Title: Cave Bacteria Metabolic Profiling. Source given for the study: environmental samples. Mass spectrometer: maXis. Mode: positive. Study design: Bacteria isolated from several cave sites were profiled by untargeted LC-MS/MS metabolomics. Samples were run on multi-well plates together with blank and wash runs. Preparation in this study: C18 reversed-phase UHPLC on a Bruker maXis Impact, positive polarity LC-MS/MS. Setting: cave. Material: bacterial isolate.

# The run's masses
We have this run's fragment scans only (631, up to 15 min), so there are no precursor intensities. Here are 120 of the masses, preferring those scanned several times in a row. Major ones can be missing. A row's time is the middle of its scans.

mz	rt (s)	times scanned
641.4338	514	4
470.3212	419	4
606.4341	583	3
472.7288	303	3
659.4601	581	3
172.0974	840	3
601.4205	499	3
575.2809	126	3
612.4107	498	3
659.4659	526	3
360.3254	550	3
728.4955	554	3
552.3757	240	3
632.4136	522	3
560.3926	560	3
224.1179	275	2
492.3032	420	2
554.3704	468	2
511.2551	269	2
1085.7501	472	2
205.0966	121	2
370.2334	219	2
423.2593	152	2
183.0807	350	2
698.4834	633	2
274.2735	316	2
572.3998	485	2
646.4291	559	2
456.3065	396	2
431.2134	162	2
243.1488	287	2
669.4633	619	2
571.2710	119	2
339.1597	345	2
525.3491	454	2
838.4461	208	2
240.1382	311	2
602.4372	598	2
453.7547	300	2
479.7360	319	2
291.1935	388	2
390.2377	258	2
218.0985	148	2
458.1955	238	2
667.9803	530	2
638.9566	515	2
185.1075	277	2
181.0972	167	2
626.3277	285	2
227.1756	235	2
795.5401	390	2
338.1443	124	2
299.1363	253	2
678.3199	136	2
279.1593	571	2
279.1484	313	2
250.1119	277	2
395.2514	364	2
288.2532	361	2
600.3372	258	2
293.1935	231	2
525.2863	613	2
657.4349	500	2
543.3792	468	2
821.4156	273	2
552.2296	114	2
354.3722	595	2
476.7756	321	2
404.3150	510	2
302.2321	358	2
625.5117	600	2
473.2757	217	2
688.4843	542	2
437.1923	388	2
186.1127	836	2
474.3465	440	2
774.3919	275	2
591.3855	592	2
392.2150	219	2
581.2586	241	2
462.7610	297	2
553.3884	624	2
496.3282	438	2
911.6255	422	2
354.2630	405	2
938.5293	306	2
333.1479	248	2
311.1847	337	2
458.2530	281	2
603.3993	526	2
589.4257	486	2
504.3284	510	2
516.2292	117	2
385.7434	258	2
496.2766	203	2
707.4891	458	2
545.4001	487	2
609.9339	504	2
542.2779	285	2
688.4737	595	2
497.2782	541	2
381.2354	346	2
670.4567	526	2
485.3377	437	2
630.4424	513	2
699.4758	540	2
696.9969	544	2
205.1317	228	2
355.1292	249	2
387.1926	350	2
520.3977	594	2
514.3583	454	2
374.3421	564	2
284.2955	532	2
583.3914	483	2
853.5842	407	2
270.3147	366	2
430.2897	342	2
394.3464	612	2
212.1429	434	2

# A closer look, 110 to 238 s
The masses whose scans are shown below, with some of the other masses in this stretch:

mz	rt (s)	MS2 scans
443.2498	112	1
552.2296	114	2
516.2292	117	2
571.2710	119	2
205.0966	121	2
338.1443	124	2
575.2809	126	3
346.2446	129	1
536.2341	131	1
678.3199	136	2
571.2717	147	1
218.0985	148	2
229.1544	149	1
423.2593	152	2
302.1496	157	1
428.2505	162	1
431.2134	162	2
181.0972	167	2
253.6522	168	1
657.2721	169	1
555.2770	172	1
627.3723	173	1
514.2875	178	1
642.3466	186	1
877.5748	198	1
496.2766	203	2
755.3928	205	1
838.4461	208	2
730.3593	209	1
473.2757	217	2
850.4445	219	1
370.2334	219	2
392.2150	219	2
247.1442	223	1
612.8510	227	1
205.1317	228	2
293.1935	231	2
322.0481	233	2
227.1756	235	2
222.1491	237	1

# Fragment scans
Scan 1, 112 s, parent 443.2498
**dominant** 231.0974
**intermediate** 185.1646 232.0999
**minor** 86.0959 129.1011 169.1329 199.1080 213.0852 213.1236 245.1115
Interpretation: Likely formula C20H34N4O7 ([M+H]+, ion C20H35N4O7+). Confidence 0.97.

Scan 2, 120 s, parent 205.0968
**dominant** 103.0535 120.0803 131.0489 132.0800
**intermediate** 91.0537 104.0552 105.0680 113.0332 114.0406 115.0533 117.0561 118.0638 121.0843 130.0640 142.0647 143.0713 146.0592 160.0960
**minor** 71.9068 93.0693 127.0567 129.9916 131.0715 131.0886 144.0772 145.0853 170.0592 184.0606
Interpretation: The ion is C11H13N2O2+. Confidence 0.97. Class: Carboxylic acids and derivatives.

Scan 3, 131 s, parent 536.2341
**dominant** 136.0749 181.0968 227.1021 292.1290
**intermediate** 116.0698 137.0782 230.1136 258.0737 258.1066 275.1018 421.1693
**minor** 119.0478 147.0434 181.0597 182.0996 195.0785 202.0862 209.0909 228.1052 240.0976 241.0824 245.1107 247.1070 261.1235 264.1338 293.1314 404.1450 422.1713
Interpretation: Likely formula C24H33N5O9 ([M+H]+, ion C24H34N5O9+). Confidence 0.99.
Structure candidates for C24H33N5O9 [M+H]+, most likely first: 23% NC(=O)CCC(NC(=O)C(N)Cc1ccc(O)cc1)C(=O)NC(CCC(=O)O)C(=O)N1CCCC1C(=O)O (in silico); 77% something else

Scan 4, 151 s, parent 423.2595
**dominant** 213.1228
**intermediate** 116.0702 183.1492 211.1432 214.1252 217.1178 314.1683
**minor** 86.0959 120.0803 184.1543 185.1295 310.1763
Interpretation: Likely formula C21H34N4O5 ([M+H]+, ion C21H35N4O5+). Confidence 0.95. Class: Polypeptides.
Structure candidates for C21H34N4O5 [M+H]+, most likely first: 8% CCC(C)C(NC(=O)C1CCCN1)C(=O)N1CCCC1C(=O)N1CCCC1C(=O)O (in silico); 4% CC(C)CC(NC(=O)C1CCCN1)C(=O)N1CCCC1C(=O)N1CCCC1C(=O)O (in silico); 88% something else

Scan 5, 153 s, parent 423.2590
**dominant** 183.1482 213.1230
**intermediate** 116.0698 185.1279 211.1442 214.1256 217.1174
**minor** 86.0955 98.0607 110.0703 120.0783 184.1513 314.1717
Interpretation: Likely formula C21H34N4O5 ([M+H]+, ion C21H35N4O5+). Confidence 0.93. Class: Polypeptides. A better scan would help confirm this.
Structure candidates for C21H34N4O5 [M+H]+, most likely first: 7% CCC(C)C(NC(=O)C1CCCN1)C(=O)N1CCCC1C(=O)N1CCCC1C(=O)O (in silico); 4% CC(C)CC(NC(=O)C1CCCN1)C(=O)N1CCCC1C(=O)N1CCCC1C(=O)O (in silico); 89% something else

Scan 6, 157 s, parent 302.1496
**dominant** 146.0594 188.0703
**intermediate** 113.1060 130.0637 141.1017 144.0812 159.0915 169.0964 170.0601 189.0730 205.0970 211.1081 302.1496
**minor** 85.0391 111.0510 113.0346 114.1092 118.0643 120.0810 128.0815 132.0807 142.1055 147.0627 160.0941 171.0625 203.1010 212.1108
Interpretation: Best ion formula, uncertain: C16H20N3O3+. Confidence 0.72. Class: Carboxylic acids and derivatives.
Structure candidates for C16H19N3O3 [M+H]+, most likely first: 37% prolyltryptophan, O=C(O)C(Cc1c[nH]c2ccccc12)NC(=O)C1CCCN1; 63% something else

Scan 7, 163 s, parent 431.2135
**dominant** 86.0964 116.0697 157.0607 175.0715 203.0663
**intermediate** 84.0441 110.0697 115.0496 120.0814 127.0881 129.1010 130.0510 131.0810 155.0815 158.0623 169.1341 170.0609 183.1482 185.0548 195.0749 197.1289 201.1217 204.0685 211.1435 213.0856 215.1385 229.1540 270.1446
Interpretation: Likely formula C18H30N4O8 ([M+H]+, ion C18H31N4O8+). Confidence 0.98.

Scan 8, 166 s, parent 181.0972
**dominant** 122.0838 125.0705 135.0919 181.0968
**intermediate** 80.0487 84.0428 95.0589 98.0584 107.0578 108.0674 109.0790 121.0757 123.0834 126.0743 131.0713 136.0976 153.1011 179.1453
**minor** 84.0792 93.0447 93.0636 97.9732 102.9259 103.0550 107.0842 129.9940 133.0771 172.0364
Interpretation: The ion is C9H13N2O2+. Confidence 0.97.

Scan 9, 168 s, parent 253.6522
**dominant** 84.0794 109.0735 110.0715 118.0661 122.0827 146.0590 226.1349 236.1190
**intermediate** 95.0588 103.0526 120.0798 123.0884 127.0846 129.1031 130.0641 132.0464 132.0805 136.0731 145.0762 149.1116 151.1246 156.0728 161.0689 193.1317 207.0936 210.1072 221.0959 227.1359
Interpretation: No confident formula. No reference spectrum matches.

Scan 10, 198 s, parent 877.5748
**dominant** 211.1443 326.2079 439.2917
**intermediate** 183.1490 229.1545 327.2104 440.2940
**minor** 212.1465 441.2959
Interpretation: Best ion formula, uncertain: C44H77N8O10+. Confidence 0.87.

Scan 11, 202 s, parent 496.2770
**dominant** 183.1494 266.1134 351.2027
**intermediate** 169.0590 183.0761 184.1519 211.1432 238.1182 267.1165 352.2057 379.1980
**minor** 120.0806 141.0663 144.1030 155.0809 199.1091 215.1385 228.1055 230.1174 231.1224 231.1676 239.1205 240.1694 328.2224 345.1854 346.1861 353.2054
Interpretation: Likely formula C23H37N5O7 ([M+H]+, ion C23H38N5O7+). Confidence 0.98. Class: Polypeptides.
Structure candidates for C23H37N5O7 [M+H]+, most likely first: 15% CCC(C)C(NC(=O)C1CCCN1C(=O)CNC(=O)C1CCC(=O)N1)C(=O)NC(C(=O)O)C(C)C (in silico); 4% CC(C)CC(NC(=O)C1CCCN1C(=O)CNC(=O)C1CCC(=O)N1)C(=O)NC(C(=O)O)C(C)C (in silico); 81% something else

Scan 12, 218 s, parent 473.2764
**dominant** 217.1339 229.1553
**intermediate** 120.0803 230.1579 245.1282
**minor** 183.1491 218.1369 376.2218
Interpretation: Likely formula C25H36N4O5 ([M+H]+, ion C25H37N4O5+). Confidence 1.00. Class: Polypeptides.
Structure candidates for C25H36N4O5 [M+H]+, most likely first: 19% CCC(C)C(NC(=O)C1CCCN1C(=O)C(Cc1ccccc1)NC(=O)C1CCCN1)C(=O)O (in silico); 3% CC(C)CC(NC(=O)C1CCCN1C(=O)C(Cc1ccccc1)NC(=O)C1CCCN1)C(=O)O (in silico); 78% something else

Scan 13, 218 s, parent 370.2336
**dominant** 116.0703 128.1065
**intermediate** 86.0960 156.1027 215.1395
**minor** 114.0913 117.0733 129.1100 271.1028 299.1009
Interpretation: Likely formula C18H31N3O5 ([M+H]+, ion C18H32N3O5+). Confidence 0.96.

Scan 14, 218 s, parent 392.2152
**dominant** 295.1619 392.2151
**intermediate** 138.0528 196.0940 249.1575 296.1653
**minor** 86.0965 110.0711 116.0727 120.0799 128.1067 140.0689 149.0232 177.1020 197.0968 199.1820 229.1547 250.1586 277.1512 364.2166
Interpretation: Appears at about the same time as scan 13, and together they fit one molecule, C18H31N3O5, as [M+H]+ there and [M+Na]+ here. The ion is then C18H31N3NaO5+.

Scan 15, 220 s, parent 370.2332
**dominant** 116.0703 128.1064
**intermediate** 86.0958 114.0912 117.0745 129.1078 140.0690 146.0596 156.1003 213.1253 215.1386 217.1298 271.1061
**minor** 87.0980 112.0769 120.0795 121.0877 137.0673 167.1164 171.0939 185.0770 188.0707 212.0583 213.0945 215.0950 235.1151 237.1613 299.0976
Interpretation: Likely formula C18H31N3O5 ([M+H]+, ion C18H32N3O5+). Confidence 0.91.

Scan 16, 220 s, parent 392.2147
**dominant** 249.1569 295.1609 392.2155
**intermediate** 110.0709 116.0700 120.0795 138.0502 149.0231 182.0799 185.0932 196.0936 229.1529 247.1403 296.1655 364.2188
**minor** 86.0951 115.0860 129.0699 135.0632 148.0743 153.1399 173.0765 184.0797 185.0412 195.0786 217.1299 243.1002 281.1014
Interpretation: Elutes with scan 13, and together they fit one molecule, C18H31N3O5, as [M+H]+ there and [M+Na]+ here. The ion is then C18H31N3NaO5+.

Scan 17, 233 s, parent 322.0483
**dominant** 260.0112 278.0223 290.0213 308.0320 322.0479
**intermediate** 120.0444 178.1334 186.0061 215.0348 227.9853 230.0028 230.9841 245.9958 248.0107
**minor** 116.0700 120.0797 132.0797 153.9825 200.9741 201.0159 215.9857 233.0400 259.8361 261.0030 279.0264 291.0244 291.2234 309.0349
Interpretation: Precursor loses CH4O to 290.0213. Small ions: 116.0700 C5H10NO2+. Tentative formulas, best first: C13H12N3O5S+ 0.55. Top candidate: [M+H]+ of C13H11N3O5S. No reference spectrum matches.

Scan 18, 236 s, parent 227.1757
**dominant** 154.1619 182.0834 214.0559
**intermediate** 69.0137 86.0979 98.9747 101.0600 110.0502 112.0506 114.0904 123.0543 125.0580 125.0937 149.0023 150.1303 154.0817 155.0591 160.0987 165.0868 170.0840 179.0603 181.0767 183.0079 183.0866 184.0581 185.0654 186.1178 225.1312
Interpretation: The ion is C12H23N2O2+. A better scan would help confirm this. Much of the strong signal is not assigned to this ion.

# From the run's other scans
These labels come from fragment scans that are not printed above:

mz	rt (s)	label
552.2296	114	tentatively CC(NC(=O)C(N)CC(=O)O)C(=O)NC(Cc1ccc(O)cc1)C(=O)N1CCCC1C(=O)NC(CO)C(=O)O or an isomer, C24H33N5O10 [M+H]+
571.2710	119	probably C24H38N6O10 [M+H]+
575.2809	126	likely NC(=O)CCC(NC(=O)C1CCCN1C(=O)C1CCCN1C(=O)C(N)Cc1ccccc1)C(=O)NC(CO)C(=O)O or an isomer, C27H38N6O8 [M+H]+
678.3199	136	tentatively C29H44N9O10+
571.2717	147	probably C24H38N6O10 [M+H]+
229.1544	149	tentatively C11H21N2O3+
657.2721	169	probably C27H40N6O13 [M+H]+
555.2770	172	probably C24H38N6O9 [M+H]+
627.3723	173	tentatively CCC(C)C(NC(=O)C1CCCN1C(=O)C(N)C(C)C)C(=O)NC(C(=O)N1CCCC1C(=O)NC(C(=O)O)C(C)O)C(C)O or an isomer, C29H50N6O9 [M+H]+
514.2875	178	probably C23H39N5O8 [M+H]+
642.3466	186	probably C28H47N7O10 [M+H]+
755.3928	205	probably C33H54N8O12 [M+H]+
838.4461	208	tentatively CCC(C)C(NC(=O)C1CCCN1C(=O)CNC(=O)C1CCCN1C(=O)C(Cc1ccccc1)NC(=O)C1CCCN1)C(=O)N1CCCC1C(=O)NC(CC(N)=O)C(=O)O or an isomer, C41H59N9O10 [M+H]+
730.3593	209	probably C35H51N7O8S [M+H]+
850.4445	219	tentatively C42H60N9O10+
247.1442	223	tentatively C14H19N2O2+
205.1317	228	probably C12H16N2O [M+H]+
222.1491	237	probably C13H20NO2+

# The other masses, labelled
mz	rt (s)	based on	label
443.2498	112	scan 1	probably C20H34N4O7 [M+H]+
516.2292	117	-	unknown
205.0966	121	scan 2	C11H13N2O2+
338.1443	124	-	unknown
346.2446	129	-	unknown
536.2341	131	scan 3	probably C24H33N5O9 [M+H]+
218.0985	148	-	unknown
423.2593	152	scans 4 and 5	probably C21H34N4O5 [M+H]+
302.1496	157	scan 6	tentatively C16H20N3O3+
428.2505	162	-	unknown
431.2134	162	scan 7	probably C18H30N4O8 [M+H]+
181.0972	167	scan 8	C9H13N2O2+
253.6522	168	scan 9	unknown
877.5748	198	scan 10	tentatively C44H77N8O10+
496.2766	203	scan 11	probably C23H37N5O7 [M+H]+
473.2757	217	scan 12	probably C25H36N4O5 [M+H]+
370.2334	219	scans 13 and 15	probably C18H31N3O5 [M+H]+
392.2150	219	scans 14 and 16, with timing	probably [M+Na]+ of the molecule that gives 370.2334 (C18H31N3O5)
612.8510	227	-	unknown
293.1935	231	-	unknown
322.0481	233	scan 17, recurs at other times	unknown (perhaps background, or a peak's tail)
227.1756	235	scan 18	probably C12H23N2O2+ (the spectrum may be mixed)

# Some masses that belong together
- At 219 s, 2 masses probably come from one molecule, C18H31N3O5: 370.2334 [M+H]+ and 392.2150 [M+Na]+.